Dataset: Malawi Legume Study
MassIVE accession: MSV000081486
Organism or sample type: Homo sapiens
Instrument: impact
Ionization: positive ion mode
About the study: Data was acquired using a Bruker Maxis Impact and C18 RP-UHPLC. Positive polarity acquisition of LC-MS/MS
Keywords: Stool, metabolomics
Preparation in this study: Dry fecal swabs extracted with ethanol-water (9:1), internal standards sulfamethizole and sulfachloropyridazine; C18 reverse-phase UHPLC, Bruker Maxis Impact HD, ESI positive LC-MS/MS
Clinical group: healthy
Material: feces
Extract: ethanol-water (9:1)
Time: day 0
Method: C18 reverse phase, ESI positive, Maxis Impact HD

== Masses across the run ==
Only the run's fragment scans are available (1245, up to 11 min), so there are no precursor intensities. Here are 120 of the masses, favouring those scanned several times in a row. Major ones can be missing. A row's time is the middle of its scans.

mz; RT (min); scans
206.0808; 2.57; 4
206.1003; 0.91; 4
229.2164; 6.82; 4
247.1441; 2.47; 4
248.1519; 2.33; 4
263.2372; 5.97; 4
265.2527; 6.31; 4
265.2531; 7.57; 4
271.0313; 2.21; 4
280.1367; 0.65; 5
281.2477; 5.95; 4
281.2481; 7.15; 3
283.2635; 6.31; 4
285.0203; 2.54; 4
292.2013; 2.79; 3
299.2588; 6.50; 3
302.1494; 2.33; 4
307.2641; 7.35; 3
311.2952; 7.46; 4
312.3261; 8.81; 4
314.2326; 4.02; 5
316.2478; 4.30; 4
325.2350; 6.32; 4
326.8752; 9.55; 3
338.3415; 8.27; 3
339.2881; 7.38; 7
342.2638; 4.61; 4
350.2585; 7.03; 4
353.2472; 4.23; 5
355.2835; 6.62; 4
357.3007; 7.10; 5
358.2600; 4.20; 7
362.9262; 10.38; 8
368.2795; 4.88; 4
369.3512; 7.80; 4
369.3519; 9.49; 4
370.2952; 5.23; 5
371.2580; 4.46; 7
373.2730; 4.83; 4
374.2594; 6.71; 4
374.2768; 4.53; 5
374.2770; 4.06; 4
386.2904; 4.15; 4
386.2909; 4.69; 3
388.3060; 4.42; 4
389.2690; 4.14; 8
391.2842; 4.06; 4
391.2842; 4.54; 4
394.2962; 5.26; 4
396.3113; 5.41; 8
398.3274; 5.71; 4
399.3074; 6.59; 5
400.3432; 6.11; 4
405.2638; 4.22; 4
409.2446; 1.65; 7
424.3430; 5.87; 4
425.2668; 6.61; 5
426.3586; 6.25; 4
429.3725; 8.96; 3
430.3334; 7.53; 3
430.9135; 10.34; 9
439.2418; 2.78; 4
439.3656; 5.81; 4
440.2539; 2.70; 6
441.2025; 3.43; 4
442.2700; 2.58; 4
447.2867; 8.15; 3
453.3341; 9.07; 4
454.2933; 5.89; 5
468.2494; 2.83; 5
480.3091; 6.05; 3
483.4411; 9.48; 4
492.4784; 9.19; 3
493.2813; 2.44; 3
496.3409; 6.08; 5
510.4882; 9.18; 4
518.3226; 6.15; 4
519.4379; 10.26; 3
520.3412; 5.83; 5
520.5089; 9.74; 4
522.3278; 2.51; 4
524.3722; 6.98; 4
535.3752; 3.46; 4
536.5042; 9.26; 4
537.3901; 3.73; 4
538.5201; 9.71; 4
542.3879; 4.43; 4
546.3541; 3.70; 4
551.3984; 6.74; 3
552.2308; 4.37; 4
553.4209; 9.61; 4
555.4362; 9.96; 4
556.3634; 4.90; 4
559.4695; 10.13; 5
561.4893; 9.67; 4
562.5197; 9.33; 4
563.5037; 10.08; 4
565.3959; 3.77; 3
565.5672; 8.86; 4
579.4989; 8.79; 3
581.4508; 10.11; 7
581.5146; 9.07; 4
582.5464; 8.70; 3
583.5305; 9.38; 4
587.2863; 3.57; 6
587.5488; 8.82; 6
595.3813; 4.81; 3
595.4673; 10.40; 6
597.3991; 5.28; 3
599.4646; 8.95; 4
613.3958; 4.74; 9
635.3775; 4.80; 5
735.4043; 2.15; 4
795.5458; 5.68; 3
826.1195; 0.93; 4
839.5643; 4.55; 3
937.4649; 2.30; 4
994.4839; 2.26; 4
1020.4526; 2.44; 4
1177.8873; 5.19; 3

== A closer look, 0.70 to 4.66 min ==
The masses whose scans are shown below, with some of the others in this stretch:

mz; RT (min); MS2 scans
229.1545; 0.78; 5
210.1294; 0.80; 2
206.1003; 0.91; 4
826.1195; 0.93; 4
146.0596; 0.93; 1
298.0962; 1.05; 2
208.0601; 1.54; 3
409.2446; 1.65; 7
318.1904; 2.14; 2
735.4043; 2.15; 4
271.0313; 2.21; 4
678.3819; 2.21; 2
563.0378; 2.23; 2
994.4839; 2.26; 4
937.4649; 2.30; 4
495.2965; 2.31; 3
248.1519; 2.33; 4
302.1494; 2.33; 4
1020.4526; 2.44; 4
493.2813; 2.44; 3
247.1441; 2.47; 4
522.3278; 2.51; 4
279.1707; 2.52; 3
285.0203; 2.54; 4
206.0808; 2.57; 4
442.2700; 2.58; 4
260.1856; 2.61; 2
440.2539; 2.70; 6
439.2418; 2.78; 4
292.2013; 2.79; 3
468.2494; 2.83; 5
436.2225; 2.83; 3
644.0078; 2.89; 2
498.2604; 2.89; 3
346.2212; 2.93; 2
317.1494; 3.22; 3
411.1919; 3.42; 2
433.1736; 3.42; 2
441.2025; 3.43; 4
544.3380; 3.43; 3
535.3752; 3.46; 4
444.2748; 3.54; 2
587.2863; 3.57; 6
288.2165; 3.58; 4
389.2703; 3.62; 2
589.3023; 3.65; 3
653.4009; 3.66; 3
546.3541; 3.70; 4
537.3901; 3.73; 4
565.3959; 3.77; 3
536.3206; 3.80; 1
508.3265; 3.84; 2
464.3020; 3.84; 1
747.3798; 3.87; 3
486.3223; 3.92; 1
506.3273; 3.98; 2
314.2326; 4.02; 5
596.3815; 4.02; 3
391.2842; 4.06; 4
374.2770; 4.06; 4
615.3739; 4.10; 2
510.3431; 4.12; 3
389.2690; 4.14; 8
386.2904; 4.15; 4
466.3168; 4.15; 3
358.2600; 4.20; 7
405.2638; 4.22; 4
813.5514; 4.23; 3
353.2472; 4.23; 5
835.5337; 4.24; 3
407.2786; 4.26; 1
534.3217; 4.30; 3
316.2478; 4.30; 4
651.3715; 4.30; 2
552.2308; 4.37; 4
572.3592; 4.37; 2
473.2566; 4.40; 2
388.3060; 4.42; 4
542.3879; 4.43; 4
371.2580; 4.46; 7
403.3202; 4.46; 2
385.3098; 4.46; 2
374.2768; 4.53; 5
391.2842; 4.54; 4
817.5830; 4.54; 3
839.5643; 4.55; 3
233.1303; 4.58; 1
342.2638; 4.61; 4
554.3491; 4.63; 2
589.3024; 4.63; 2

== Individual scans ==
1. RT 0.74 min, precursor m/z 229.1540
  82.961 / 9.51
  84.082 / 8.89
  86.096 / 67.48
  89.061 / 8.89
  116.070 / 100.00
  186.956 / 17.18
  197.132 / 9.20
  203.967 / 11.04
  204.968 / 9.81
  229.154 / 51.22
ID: Likely formula C11H20N2O3 ([M+H]+, ion C11H21N2O3+).
Structure candidates for C11H20N2O3 [M+H]+, most likely first:
11% H-Ile-Pro-OH, CCC(C)C(N)C(=O)N1CCCC1C(=O)O
9% Leucylproline, CC(C)CC(N)C(=O)N1CCCC1C(=O)O
80% other
Fragment ions:
m/z 86.096 C5H12N+ (C6H9NO3 lost)
m/z 116.070 C5H10NO2+ (C6H11NO lost)
m/z 229.154 precursor

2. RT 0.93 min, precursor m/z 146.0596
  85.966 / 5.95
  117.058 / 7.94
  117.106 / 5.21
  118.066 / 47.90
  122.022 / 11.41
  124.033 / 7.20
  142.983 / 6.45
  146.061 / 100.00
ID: Composition C9H8NO+; not identified further.
Fragment ions:
m/z 117.058 C8H7N+•
m/z 118.066 C8H8N+ (CO lost)
m/z 146.061 precursor

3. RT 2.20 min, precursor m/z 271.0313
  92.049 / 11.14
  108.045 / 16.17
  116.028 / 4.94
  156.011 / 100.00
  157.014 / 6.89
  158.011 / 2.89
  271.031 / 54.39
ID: C9H10N4O2S2, seen as [M+H]+. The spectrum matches sulfamethizole, Cc1nnc(NS(=O)(=O)c2ccc(N)cc2)s1 (MSI level 2).
Fragment ions:
m/z 92.049 C6H6N+ (C3H5N3O2S2 lost)
m/z 108.045 C6H6NO+ (C3H5N3OS2 lost)
m/z 116.028 C3H6N3S+ (C6H5NO2S lost)
m/z 156.011 C6H6NO2S+ (C3H5N3S lost)
m/z 271.031 precursor

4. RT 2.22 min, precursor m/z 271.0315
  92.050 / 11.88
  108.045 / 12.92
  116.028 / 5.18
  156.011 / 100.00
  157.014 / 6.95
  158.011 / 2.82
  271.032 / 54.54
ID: [M+H]+ of sulfamethizole (C9H10N4O2S2); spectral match. Cc1nnc(NS(=O)(=O)c2ccc(N)cc2)s1.
Fragment ions:
m/z 92.050 C6H6N+ (C3H5N3O2S2 lost)
m/z 108.045 C6H6NO+ (C3H5N3OS2 lost)
m/z 116.028 C3H6N3S+ (C6H5NO2S lost)
m/z 156.011 C6H6NO2S+ (C3H5N3S lost)
m/z 271.032 precursor

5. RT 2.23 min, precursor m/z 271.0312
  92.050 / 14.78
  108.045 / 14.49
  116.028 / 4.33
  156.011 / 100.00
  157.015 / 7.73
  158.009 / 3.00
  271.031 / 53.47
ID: Putatively sulfamethizole (C9H10N4O2S2, [M+H]+): Cc1nnc(NS(=O)(=O)c2ccc(N)cc2)s1.
Fragment ions:
m/z 92.050 C6H6N+ (C3H5N3O2S2 lost)
m/z 108.045 C6H6NO+ (C3H5N3OS2 lost)
m/z 116.028 C3H6N3S+ (C6H5NO2S lost)
m/z 156.011 C6H6NO2S+ (C3H5N3S lost)
m/z 158.009 C6H8NS2+ (C3H3N3O2 lost)
m/z 271.031 precursor

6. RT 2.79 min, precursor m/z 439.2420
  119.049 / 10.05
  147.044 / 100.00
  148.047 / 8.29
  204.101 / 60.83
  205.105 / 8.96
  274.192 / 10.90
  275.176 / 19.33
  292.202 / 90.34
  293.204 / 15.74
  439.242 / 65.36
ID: Tentatively Dicoumaroyl Spermidine, O=C(C=Cc1ccc(O)cc1)NCCCCNCCCNC(=O)C=Cc1ccc(O)cc1 (C25H31N3O4, [M+H]+). What was isolated is the M+1 isotope of that ion.

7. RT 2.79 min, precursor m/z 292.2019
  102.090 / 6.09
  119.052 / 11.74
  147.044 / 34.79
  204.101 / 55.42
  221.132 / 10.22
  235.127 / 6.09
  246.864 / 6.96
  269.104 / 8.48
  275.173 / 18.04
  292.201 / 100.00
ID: Ion formula probably C16H26N3O2+. Possibly formed in the source.
Fragment ions:
m/z 147.044 C9H7O2+ (C7H19N3 lost)
m/z 204.101 C12H14NO2+ (C4H12N2 lost)
m/z 292.201 precursor

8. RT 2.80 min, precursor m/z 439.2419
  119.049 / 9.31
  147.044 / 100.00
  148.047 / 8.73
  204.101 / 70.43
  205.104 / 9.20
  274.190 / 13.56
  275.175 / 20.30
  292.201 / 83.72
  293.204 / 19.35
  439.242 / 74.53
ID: Likely Dicoumaroyl Spermidine, O=C(C=Cc1ccc(O)cc1)NCCCCNCCCNC(=O)C=Cc1ccc(O)cc1 or a close isomer (C25H31N3O4, [M+H]+). What was isolated is the M+1 isotope of that ion.

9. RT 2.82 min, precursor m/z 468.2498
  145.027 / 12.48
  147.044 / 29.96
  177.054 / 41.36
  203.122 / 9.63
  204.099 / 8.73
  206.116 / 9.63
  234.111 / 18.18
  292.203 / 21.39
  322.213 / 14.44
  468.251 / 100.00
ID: Likely formula C26H33N3O5 ([M+H]+, ion C26H34N3O5+).
Structure candidates for C26H33N3O5 [M+H]+, most likely first:
18% COc1cc(C=CC(=O)NCCCNCCCCNC(=O)C=Cc2ccc(O)cc2)ccc1O
16% COc1cc(C=CC(=O)NCCCCNCCCNC(=O)C=Cc2ccc(O)cc2)ccc1O
8% COc1cc(C=CC(=O)N(CCCN)CCCCNC(=O)C=Cc2ccc(O)cc2)ccc1O
4% COc1cc(C=CC(=O)NCCCCN(CCCN)C(=O)C=Cc2ccc(O)cc2)ccc1O
3% COc1cc(C=CC(=O)N(CCCCN)CCCNC(=O)C=Cc2ccc(O)cc2)ccc1O
51% other
Fragment ions:
m/z 147.044 C9H7O2+
m/z 177.054 C10H9O3+
m/z 292.203 C16H26N3O2+ (C10H8O3 lost)
m/z 322.213 C17H28N3O3+ (C9H6O2 lost)
m/z 468.251 precursor

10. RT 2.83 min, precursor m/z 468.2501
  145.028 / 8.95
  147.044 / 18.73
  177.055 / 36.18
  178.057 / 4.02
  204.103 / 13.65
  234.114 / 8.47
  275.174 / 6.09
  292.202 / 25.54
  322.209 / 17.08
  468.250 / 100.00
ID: [M+H]+ of C26H33N3O5; a weak lead is COc1cc(C=CC(=O)N(CCCCN)CCCNC(=O)C=Cc2ccc(O)cc2)ccc1O or something close to it.
Structure candidates for C26H33N3O5 [M+H]+, most likely first:
23% COc1cc(C=CC(=O)N(CCCCN)CCCNC(=O)C=Cc2ccc(O)cc2)ccc1O
8% COc1cc(C=CC(=O)NCCCCNCCCNC(=O)C=Cc2ccc(O)cc2)ccc1O
3% COc1cc(C=CC(=O)NCCCCN(CCCN)C(=O)C=Cc2ccc(O)cc2)ccc1O
66% other
Fragment ions:
m/z 145.028 C9H5O2+
m/z 147.044 C9H7O2+
m/z 177.055 C10H9O3+
m/z 204.103 C12H14NO2+
m/z 234.114 C16H14N2+•
m/z 292.202 C16H26N3O2+ (C10H8O3 lost)
m/z 468.250 precursor

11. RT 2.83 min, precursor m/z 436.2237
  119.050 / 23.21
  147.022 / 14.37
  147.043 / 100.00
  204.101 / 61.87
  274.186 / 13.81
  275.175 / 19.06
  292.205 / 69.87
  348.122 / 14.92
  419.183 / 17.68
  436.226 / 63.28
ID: Ion formula probably C25H30N3O4+.
Fragment ions:
m/z 147.043 C7H5N3O+•
m/z 275.175 C16H23N2O2+ (C9H7NO2 lost)
m/z 292.205 C21H26N+ (C4H4N2O4 lost)
m/z 348.122 C21H18NO4+ (C4H12N2 lost)
m/z 436.226 precursor

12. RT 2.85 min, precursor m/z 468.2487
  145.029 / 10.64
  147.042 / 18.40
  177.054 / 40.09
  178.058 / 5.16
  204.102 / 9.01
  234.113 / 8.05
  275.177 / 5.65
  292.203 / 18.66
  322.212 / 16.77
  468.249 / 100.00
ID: [M+H]+ of C26H33N3O5; a weak lead is COc1cc(C=CC(=O)NCCCCN(CCCN)C(=O)C=Cc2ccc(O)cc2)ccc1O or something close to it.
Structure candidates for C26H33N3O5 [M+H]+, most likely first:
12% COc1cc(C=CC(=O)NCCCCN(CCCN)C(=O)C=Cc2ccc(O)cc2)ccc1O
11% COc1cc(C=CC(=O)NCCCCNCCCNC(=O)C=Cc2ccc(O)cc2)ccc1O
10% COc1cc(C=CC(=O)N(CCCCN)CCCNC(=O)C=Cc2ccc(O)cc2)ccc1O
5% COc1cc(C=CC(=O)NCCCNCCCCNC(=O)C=Cc2ccc(O)cc2)ccc1O
62% other
Fragment ions:
m/z 145.029 C9H5O2+
m/z 147.042 C7H5N3O+•
m/z 177.054 C10H9O3+
m/z 204.102 C12H14NO2+
m/z 234.113 C13H16NO3+
m/z 275.177 C16H23N2O2+ (C10H11NO3 lost)
m/z 292.203 C16H26N3O2+ (C10H8O3 lost)
m/z 322.212 C17H28N3O3+ (C9H6O2 lost)
m/z 468.249 precursor

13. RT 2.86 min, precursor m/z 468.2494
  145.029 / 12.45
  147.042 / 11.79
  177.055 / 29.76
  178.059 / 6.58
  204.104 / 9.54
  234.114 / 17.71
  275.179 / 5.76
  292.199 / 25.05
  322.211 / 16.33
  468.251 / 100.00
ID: Likely formula C26H33N3O5 ([M+H]+, ion C26H34N3O5+).
Structure candidates for C26H33N3O5 [M+H]+, most likely first:
8% COc1cc(C=CC(=O)N(CCCCN)CCCNC(=O)C=Cc2ccc(O)cc2)ccc1O
6% COc1cc(C=CC(=O)NCCCNCCCCNC(=O)C=Cc2ccc(O)cc2)ccc1O
6% COc1cc(C=CC(=O)NCCCCNCCCNC(=O)C=Cc2ccc(O)cc2)ccc1O
3% COc1cc(C=CC(=O)NCCCN(CCCCN)C(=O)C=Cc2ccc(O)cc2)ccc1O
77% other
Fragment ions:
m/z 145.029 C9H5O2+
m/z 177.055 C10H9O3+
m/z 234.114 C13H16NO3+
m/z 275.179 C21H23+ (C5H11N3O5 lost)
m/z 322.211 C17H28N3O3+ (C9H6O2 lost)
m/z 468.251 precursor

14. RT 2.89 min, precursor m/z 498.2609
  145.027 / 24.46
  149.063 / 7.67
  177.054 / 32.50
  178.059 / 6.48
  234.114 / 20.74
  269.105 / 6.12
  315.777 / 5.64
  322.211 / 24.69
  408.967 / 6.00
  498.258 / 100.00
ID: Likely Di-feruloyl-spermidine, COc1cc(C=CC(=O)NCCCCNCCCNC(=O)C=Cc2ccc(O)c(OC)c2)ccc1O or a close isomer (C27H35N3O6, [M+H]+).
Structure candidates for C27H35N3O6 [M+H]+, most likely first:
44% Di-feruloyl-spermidine, COc1cc(C=CC(=O)NCCCCNCCCNC(=O)C=Cc2ccc(O)c(OC)c2)ccc1O
10% COc1cc(C=CC(=O)NCCCCN(CCCN)C(=O)C=Cc2ccc(O)c(OC)c2)ccc1O
7% COc1cc(C=CC(=O)N(CCCCNCCCN)C(=O)C=Cc2ccc(O)c(OC)c2)ccc1O
7% COc1cc(C=CC(=O)NCCCN(CCCCN)C(=O)C=Cc2ccc(O)c(OC)c2)ccc1O
32% other
Fragment ions:
m/z 177.054 C8H7N3O2+•
m/z 234.114 C13H16NO3+
m/z 269.105 C16H15NO3+•
m/z 498.258 precursor

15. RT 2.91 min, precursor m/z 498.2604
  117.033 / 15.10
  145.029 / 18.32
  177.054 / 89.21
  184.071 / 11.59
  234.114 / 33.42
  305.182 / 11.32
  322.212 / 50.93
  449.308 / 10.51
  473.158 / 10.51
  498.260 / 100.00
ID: Likely Di-feruloyl-spermidine, COc1cc(C=CC(=O)NCCCCNCCCNC(=O)C=Cc2ccc(O)c(OC)c2)ccc1O or a close isomer (C27H35N3O6, [M+H]+).
Structure candidates for C27H35N3O6 [M+H]+, most likely first:
44% Di-feruloyl-spermidine, COc1cc(C=CC(=O)NCCCCNCCCNC(=O)C=Cc2ccc(O)c(OC)c2)ccc1O
10% COc1cc(C=CC(=O)NCCCCN(CCCN)C(=O)C=Cc2ccc(O)c(OC)c2)ccc1O
6% COc1cc(C=CC(=O)NCCCN(CCCCN)C(=O)C=Cc2ccc(O)c(OC)c2)ccc1O
3% COc1cc(C=CC(=O)N(CCCCNCCCN)C(=O)C=Cc2ccc(O)c(OC)c2)ccc1O
3% COc1cc(C=CC(=O)NCCCCNCCCCNC(=O)C=Cc2ccc(O)c(O)c2)ccc1O (in silico)
34% other
Fragment ions:
m/z 145.029 C9H5O2+
m/z 177.054 C10H9O3+
m/z 184.071 C7H10N3O3+
m/z 234.114 C16H14N2+•
m/z 322.212 C17H28N3O3+ (C10H8O3 lost)
m/z 498.260 precursor

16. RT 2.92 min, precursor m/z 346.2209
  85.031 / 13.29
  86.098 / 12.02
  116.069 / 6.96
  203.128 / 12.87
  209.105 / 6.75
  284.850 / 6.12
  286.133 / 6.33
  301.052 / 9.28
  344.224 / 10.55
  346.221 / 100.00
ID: Ion formula probably C17H32NO6+. This scan alone may not settle the call.

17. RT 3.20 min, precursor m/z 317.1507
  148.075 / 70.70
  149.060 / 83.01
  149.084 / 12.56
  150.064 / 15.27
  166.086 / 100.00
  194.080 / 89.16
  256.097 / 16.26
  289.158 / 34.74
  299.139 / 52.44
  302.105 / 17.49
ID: Ion formula probably C17H21N2O4+.
Fragment ions:
m/z 148.075 C9H10NO+ (C8H11NO3 lost)
m/z 149.060 C9H9O2+ (C8H12N2O2 lost)
m/z 149.084 C9H11NO+•
m/z 166.086 C9H12NO2+ (C8H9NO2 lost)
m/z 256.097 C15H14NO3+ (C2H7NO lost)
m/z 299.139 C17H19N2O3+ (H2O lost)

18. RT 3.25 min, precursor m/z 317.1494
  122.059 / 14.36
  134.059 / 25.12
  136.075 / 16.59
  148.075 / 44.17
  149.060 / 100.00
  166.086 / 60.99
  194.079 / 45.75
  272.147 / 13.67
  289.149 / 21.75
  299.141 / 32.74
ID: Likely formula C17H20N2O4 ([M+H]+, ion C17H21N2O4+).

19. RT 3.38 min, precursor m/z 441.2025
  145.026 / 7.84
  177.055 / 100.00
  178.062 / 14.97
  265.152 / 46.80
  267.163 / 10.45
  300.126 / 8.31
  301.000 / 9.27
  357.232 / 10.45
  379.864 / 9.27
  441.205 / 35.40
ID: Likely Diferuloyl putrescine, COc1cc(C=CC(=O)NCCCCNC(=O)C=Cc2ccc(O)c(OC)c2)ccc1O or a close isomer (C24H28N2O6, [M+H]+).
Structure candidates for C24H28N2O6 [M+H]+, most likely first:
45% Diferuloyl putrescine, COc1cc(C=CC(=O)NCCCCNC(=O)C=Cc2ccc(O)c(OC)c2)ccc1O
12% COc1ccc(C=CC(=O)NCCCCNC(=O)C=Cc2ccc(OC)c(O)c2)cc1O
43% other
Fragment ions:
m/z 177.055 C10H9O3+
m/z 267.163 C18H21NO+•
m/z 441.205 precursor

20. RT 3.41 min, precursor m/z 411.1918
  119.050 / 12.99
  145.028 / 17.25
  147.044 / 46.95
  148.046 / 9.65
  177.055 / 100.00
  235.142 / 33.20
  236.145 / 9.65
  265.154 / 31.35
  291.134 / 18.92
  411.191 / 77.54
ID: Likely formula C23H26N2O5 ([M+H]+, ion C23H27N2O5+).
Structure candidates for C23H26N2O5 [M+H]+, most likely first:
39% COc1cc(C=CC(=O)NCCCCNC(=O)C=Cc2ccc(O)cc2)ccc1O
5% Coumaroyl feruloylputrescine, COc1cc(C=CC(=O)N(CCCCN)C(=O)C=Cc2ccc(O)cc2)ccc1O
56% other
Fragment ions:
m/z 145.028 C9H5O2+
m/z 147.044 C9H7O2+
m/z 177.055 C10H9O3+
m/z 265.154 C14H21N2O3+ (C9H6O2 lost)
m/z 291.134 C15H19N2O4+ (C8H8O lost)
m/z 411.191 precursor

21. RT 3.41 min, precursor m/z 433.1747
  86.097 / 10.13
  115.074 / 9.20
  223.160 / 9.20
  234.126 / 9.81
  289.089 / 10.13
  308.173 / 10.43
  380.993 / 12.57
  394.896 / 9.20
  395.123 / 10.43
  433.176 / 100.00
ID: Elutes with scan 20, and the two masses fit one molecule, C23H26N2O5, as [M+H]+ there and [M+Na]+ here. So this ion is probably C23H26N2NaO5+.

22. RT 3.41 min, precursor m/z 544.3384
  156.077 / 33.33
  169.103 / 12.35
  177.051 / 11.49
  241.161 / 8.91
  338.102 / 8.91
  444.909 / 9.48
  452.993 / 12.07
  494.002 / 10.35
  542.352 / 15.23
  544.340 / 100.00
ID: Ion formula probably C30H46N3O6+. This scan alone may not settle the call.

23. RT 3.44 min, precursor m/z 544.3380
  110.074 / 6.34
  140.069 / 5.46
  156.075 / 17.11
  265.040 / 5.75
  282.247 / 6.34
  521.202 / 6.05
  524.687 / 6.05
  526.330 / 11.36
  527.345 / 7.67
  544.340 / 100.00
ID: Ion formula probably C30H46N3O6+. This scan alone may not settle the call.

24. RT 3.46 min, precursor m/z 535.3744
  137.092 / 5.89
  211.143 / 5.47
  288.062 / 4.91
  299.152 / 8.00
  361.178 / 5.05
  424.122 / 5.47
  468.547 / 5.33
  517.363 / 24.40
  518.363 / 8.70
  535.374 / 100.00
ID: Ion formula probably C30H51N2O6+.

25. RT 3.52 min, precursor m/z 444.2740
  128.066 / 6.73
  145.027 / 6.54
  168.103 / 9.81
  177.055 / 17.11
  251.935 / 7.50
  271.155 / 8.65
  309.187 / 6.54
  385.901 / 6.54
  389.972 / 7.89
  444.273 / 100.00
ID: Ion formula probably C26H38NO5+.

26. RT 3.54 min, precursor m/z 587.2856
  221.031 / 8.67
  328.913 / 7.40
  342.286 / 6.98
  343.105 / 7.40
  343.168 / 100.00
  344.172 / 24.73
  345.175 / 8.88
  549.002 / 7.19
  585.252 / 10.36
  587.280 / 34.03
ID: Likely formula C33H38N4O6 ([M+H]+, ion C33H39N4O6+). Class: Tetrapyrroles and derivatives. This scan alone may not settle the call.
Structure candidates for C33H38N4O6 [M+H]+, most likely first:
12% C=CC1=C(C)C(Cc2[nH]c(C=C3N=C(CC4NC(=O)C(C)=C4C=C)C(C)=C3CCC(=O)O)c(CCC(=O)O)c2C)NC1=O (in silico)
88% other
Fragment ions:
m/z 221.031 C8H5N4O4+
m/z 343.105 C16H15N4O5+
m/z 587.280 precursor

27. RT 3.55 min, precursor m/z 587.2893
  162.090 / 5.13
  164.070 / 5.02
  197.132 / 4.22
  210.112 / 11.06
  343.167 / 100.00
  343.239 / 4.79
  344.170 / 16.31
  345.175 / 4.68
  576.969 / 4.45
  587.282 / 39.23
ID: Likely formula C33H38N4O6 ([M+H]+, ion C33H39N4O6+). This scan alone may not settle the call.
Structure candidates for C33H38N4O6 [M+H]+, most likely first:
12% C=CC1=C(C)C(Cc2[nH]c(C=C3N=C(CC4NC(=O)C(C)=C4C=C)C(C)=C3CCC(=O)O)c(CCC(=O)O)c2C)NC1=O (in silico)
88% other
Fragment ions:
m/z 197.132 C15H17+
m/z 343.167 C19H23N2O4+
m/z 343.239 C21H31N2O2+
m/z 587.282 precursor

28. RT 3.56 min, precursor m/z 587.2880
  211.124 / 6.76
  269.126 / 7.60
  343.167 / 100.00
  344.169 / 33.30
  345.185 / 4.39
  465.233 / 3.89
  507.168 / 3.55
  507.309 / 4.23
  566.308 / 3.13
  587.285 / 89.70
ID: Likely formula C33H38N4O6 ([M+H]+, ion C33H39N4O6+). Class: Tetrapyrroles and derivatives. This scan alone may not settle the call.
Structure candidates for C33H38N4O6 [M+H]+, most likely first:
12% C=CC1=C(C)C(Cc2[nH]c(C=C3N=C(CC4NC(=O)C(C)=C4C=C)C(C)=C3CCC(=O)O)c(CCC(=O)O)c2C)NC1=O (in silico)
88% other
Fragment ions:
m/z 211.124 C14H15N2+
m/z 343.167 C19H23N2O4+
m/z 345.185 C24H25O2+
m/z 587.285 precursor

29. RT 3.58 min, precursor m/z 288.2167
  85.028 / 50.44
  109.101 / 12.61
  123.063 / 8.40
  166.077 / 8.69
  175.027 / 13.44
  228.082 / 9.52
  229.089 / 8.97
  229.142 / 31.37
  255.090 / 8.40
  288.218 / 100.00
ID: Composition C15H30NO4+; not identified further.

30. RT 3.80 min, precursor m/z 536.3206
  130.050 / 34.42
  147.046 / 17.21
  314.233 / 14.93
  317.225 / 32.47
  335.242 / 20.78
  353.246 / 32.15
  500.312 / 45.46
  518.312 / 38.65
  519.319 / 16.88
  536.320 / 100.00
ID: Neutral losses: H2O to 518.312. Low-mass fragments fit 130.050 C5H8NO3+.

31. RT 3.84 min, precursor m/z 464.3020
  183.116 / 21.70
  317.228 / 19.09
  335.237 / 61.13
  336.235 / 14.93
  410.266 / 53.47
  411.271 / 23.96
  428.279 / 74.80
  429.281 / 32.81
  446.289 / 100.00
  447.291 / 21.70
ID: Likely formula C26H41NO6 ([M+H]+, ion C26H42NO6+). Class: Steroids and steroid derivatives.
Structure candidates for C26H41NO6 [M+H]+, most likely first:
44% 7-oxo-glycodeoxycholate, CC(CCC(=O)NCC(=O)O)C1CCC2C3C(=O)CC4CC(O)CCC4(C)C3CC(O)C12C
56% other
Fragment ions:
m/z 183.116 C14H15+
m/z 317.228 C24H29+
m/z 335.237 C24H31O+
m/z 410.266 C23H38O6+•
m/z 428.279 C26H38NO4+ (2 H2O lost)
m/z 446.289 C26H40NO5+ (H2O lost)

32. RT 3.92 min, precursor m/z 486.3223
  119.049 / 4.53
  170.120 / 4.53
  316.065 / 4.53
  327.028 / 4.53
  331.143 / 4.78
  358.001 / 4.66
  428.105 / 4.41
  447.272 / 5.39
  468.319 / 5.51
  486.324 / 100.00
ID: Ion formula probably C29H44NO5+.

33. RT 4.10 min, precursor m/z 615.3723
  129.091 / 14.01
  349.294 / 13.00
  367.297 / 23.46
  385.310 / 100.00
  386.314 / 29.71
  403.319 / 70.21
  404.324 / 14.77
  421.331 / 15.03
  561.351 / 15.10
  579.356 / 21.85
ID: Likely formula C32H54O11 ([M+H]+, ion C32H55O11+). Class: Steroids and steroid derivatives.
Fragment ions:
m/z 129.091 C7H13O2+
m/z 349.294 C19H41O5+
m/z 385.310 C26H41O2+
m/z 403.319 C26H43O3+
m/z 421.331 C26H45O4+ (C6H10O7 lost)
m/z 579.356 C32H51O9+ (2 H2O lost)

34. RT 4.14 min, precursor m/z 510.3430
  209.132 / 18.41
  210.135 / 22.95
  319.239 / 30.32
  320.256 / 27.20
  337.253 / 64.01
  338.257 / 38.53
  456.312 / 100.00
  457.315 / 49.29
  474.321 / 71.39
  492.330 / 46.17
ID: Composition C28H48NO7+; not identified further.
Structure candidates for C28H47NO7 [M+H]+, most likely first:
6% CC(CCC(=O)NC(CCO)C(=O)O)C1CCC2C3C(O)CC4CC(O)CCC4(C)C3CC(O)C12C (in silico)
4% Thr-CA, CC(O)C(NC(=O)CCC(C)C1CCC2C3C(O)CC4CC(O)CCC4(C)C3CC(O)C12C)C(=O)O
90% other
Fragment ions:
m/z 209.132 C16H17+
m/z 210.135 C8H20NO5+
m/z 456.312 C28H42NO4+ (3 H2O lost)
m/z 474.321 C28H44NO5+ (2 H2O lost)

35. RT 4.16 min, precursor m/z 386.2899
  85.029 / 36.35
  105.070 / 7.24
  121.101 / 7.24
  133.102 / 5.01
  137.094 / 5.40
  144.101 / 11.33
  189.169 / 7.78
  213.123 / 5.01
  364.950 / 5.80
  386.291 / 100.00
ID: Level 3: CAR 14:1;O | C21H39NO5 | [M+H]+.
Fragment ions:
m/z 85.029 C4H5O2+
m/z 105.070 C8H9+
m/z 121.101 C9H13+
m/z 133.102 C10H13+
m/z 144.101 C7H14NO2+
m/z 386.291 precursor

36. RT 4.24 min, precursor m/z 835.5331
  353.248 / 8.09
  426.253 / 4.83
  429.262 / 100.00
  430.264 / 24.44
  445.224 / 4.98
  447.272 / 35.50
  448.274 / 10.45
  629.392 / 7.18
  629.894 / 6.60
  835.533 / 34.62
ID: Composition C48H76NaO10+; not identified further. Class: Steroids and steroid derivatives.
Fragment ions:
m/z 429.262 C24H38NaO5+
m/z 445.224 C25H33O7+
m/z 835.533 precursor

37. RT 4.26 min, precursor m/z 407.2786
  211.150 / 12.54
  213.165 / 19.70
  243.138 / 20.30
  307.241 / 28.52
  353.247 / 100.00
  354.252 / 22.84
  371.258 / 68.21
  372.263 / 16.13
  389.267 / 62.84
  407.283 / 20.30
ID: Tentatively 3-alpha-7-beta-12-keto, CC(CCC(=O)O)C1CCC2C3C(O)CC4CC(O)CCC4(C)C3CC(=O)C12C (C24H38O5, [M+H]+).
Structure candidates for C24H38O5 [M+H]+, most likely first:
54% 3-alpha-7-beta-12-keto, CC(CCC(=O)O)C1CCC2C3C(O)CC4CC(O)CCC4(C)C3CC(=O)C12C
5% 3alpha,12beta-Dihydroxy-11-oxo-5beta-cholan-24-oic Acid, CC(CCC(=O)O)C1CCC2C3CCC4CC(O)CCC4(C)C3C(=O)C(O)C12C
4% CC(CCC(=O)O)C1CC(=O)C2C3CCC4CC(O)CCC4(C)C3CC(O)C12C
37% other
Fragment ions:
m/z 213.165 C16H21+ (C8H18O5 lost)
m/z 307.241 C23H31+
m/z 353.247 C24H33O2+ (3 H2O lost)
m/z 371.258 C24H35O3+ (2 H2O lost)
m/z 389.267 C24H37O4+ (H2O lost)
m/z 407.283 precursor

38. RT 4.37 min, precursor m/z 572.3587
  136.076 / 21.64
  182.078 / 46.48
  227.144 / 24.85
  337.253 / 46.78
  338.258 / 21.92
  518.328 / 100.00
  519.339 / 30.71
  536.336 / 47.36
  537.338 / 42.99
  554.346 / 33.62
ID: [M+H]+ of C33H49NO7; a weak lead is Tyr-CA, CC(CCC(=O)NC(Cc1ccc(O)cc1)C(=O)O)C1CCC2C3C(O)CC4CC(O)CCC4(C)C3CC(O)C12C or something close to it.
Structure candidates for C33H49NO7 [M+H]+, most likely first:
20% Tyr-CA, CC(CCC(=O)NC(Cc1ccc(O)cc1)C(=O)O)C1CCC2C3C(O)CC4CC(O)CCC4(C)C3CC(O)C12C
80% other
Fragment ions:
m/z 136.076 C8H10NO+
m/z 227.144 C16H19O+
m/z 337.253 C24H33O+
m/z 518.328 C33H44NO4+ (3 H2O lost)
m/z 536.336 C33H46NO5+ (2 H2O lost)
m/z 554.346 C33H48NO6+ (H2O lost)

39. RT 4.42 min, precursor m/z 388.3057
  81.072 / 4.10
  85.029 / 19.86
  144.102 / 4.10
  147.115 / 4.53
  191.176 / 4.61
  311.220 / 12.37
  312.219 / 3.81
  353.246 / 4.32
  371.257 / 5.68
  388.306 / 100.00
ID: [M+H]+ of CAR 14:0;O, C21H41NO5 (rule-based lipid annotation).
Fragment ions:
m/z 85.029 C4H5O2+
m/z 144.102 C7H14NO2+
m/z 388.306 precursor

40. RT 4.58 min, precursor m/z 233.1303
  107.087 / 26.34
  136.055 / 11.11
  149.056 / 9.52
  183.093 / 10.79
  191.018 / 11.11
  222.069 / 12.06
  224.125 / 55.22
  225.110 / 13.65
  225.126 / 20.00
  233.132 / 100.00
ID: Unassigned.

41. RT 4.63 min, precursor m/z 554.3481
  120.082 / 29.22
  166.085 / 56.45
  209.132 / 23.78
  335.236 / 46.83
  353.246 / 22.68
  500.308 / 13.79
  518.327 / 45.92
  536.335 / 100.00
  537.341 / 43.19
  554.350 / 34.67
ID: Ion formula probably C33H48NO6+.
Fragment ions:
m/z 120.082 C8H10N+
m/z 209.132 C16H17+
m/z 335.236 C24H31O+
m/z 518.327 C33H44NO4+ (2 H2O lost)
m/z 536.335 C33H46NO5+ (H2O lost)
m/z 554.350 precursor

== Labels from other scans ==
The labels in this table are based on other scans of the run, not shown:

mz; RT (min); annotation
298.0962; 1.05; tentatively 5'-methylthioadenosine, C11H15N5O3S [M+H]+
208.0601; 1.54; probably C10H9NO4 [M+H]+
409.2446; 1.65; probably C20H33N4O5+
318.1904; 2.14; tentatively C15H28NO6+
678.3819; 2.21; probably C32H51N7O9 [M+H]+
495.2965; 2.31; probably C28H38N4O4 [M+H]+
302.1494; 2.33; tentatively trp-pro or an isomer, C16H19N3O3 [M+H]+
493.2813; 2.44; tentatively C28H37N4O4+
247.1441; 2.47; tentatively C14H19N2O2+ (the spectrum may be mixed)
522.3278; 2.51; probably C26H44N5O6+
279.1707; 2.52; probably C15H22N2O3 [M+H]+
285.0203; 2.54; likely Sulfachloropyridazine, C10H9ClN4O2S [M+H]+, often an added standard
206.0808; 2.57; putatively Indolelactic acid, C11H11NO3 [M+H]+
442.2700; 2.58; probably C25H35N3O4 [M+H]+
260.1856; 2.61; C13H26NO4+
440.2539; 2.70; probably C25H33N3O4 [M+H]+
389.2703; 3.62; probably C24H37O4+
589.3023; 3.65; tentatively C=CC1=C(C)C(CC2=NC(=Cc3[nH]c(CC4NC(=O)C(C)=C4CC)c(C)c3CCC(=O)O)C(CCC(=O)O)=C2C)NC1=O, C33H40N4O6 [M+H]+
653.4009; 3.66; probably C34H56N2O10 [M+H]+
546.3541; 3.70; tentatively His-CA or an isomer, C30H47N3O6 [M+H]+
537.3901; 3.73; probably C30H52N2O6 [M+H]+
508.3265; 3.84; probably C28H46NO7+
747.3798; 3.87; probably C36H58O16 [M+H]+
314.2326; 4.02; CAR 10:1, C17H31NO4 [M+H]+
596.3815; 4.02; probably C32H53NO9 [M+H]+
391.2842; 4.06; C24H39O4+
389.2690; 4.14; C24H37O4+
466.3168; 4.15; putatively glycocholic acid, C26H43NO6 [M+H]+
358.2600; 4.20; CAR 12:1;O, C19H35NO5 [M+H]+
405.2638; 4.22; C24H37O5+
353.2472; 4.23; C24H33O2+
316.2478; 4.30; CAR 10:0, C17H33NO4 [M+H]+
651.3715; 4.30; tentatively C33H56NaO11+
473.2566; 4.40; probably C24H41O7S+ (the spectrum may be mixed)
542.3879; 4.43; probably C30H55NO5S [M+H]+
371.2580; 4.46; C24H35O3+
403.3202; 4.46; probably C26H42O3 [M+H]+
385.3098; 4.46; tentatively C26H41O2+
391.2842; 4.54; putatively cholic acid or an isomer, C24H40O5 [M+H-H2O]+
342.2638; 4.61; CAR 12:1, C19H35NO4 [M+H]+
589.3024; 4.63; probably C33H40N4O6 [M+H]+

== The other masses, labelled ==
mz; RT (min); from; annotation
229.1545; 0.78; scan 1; probably C11H20N2O3 [M+H]+
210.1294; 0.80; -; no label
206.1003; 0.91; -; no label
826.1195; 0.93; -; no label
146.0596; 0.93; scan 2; C9H8NO+
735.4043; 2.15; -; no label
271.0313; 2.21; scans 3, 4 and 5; putatively sulfamethizole, C9H10N4O2S2 [M+H]+, often an added standard
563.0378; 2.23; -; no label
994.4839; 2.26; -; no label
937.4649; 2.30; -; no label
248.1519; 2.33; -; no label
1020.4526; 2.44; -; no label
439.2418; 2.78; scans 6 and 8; perhaps an isotope peak of C25H32N3O4+
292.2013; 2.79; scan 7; tentatively C16H26N3O2+
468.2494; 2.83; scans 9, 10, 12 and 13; tentatively COc1cc(C=CC(=O)N(CCCCN)CCCNC(=O)C=Cc2ccc(O)cc2)ccc1O or an isomer, C26H33N3O5 [M+H]+
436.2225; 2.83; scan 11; tentatively C25H30N3O4+
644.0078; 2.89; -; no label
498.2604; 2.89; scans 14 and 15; likely Di-feruloyl-spermidine or an isomer, C27H35N3O6 [M+H]+
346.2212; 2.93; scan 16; tentatively C17H32NO6+
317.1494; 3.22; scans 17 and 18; probably C17H20N2O4 [M+H]+
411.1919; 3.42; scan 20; probably C23H26N2O5 [M+H]+
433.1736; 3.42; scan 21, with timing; probably [M+Na]+ of the molecule that gives 411.1919 (C23H26N2O5)
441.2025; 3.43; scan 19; likely Diferuloyl putrescine or an isomer, C24H28N2O6 [M+H]+
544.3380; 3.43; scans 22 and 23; tentatively C30H46N3O6+
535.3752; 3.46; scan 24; tentatively C30H51N2O6+
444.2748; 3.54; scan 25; tentatively C26H38NO5+
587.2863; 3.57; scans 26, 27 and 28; probably C33H38N4O6 [M+H]+
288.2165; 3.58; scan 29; probably C15H30NO4+
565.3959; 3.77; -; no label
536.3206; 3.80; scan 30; no label
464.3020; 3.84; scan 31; probably C26H41NO6 [M+H]+
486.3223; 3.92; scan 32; tentatively C29H44NO5+
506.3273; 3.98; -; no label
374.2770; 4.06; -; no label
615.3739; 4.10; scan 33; probably C32H54O11 [M+H]+
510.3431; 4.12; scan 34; C28H48NO7+
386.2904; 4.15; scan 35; CAR 14:1;O, C21H39NO5 [M+H]+
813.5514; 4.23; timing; probably [2M+H]+ of the molecule that gives 407.2786 (tentatively 3-alpha-7-beta-12-keto)
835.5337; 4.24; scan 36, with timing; probably [2M+Na]+ of the molecule that gives 407.2786 (tentatively 3-alpha-7-beta-12-keto)
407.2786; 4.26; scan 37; tentatively 3-alpha-7-beta-12-keto, C24H38O5 [M+H]+
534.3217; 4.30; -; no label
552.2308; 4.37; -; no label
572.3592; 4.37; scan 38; tentatively Tyr-CA or an isomer, C33H49NO7 [M+H]+
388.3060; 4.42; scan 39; CAR 14:0;O, C21H41NO5 [M+H]+
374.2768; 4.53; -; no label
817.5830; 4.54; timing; probably [2M+H]+ of the molecule that gives 391.2842 (putatively cholic acid or an isomer)
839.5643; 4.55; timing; probably [2M+Na]+ of the molecule that gives 391.2842 (putatively cholic acid or an isomer)
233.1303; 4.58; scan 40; no label
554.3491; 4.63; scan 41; tentatively C33H48NO6+

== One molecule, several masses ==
- At 3.42 min, 2 masses probably come from one molecule, C23H26N2O5: 411.1919 [M+H]+ and 433.1736 [M+Na]+.
- At 4.26 min, 3 masses probably come from one molecule, tentatively 3-alpha-7-beta-12-keto (C24H38O5): 407.2786 [M+H]+, 813.5514 [2M+H]+ and 835.5337 [2M+Na]+.
- At 4.54 min, 3 masses probably come from one molecule, putatively cholic acid or an isomer (C24H40O5): 391.2842 [M+H-H2O]+, 817.5830 [2M+H]+ and 839.5643 [2M+Na]+.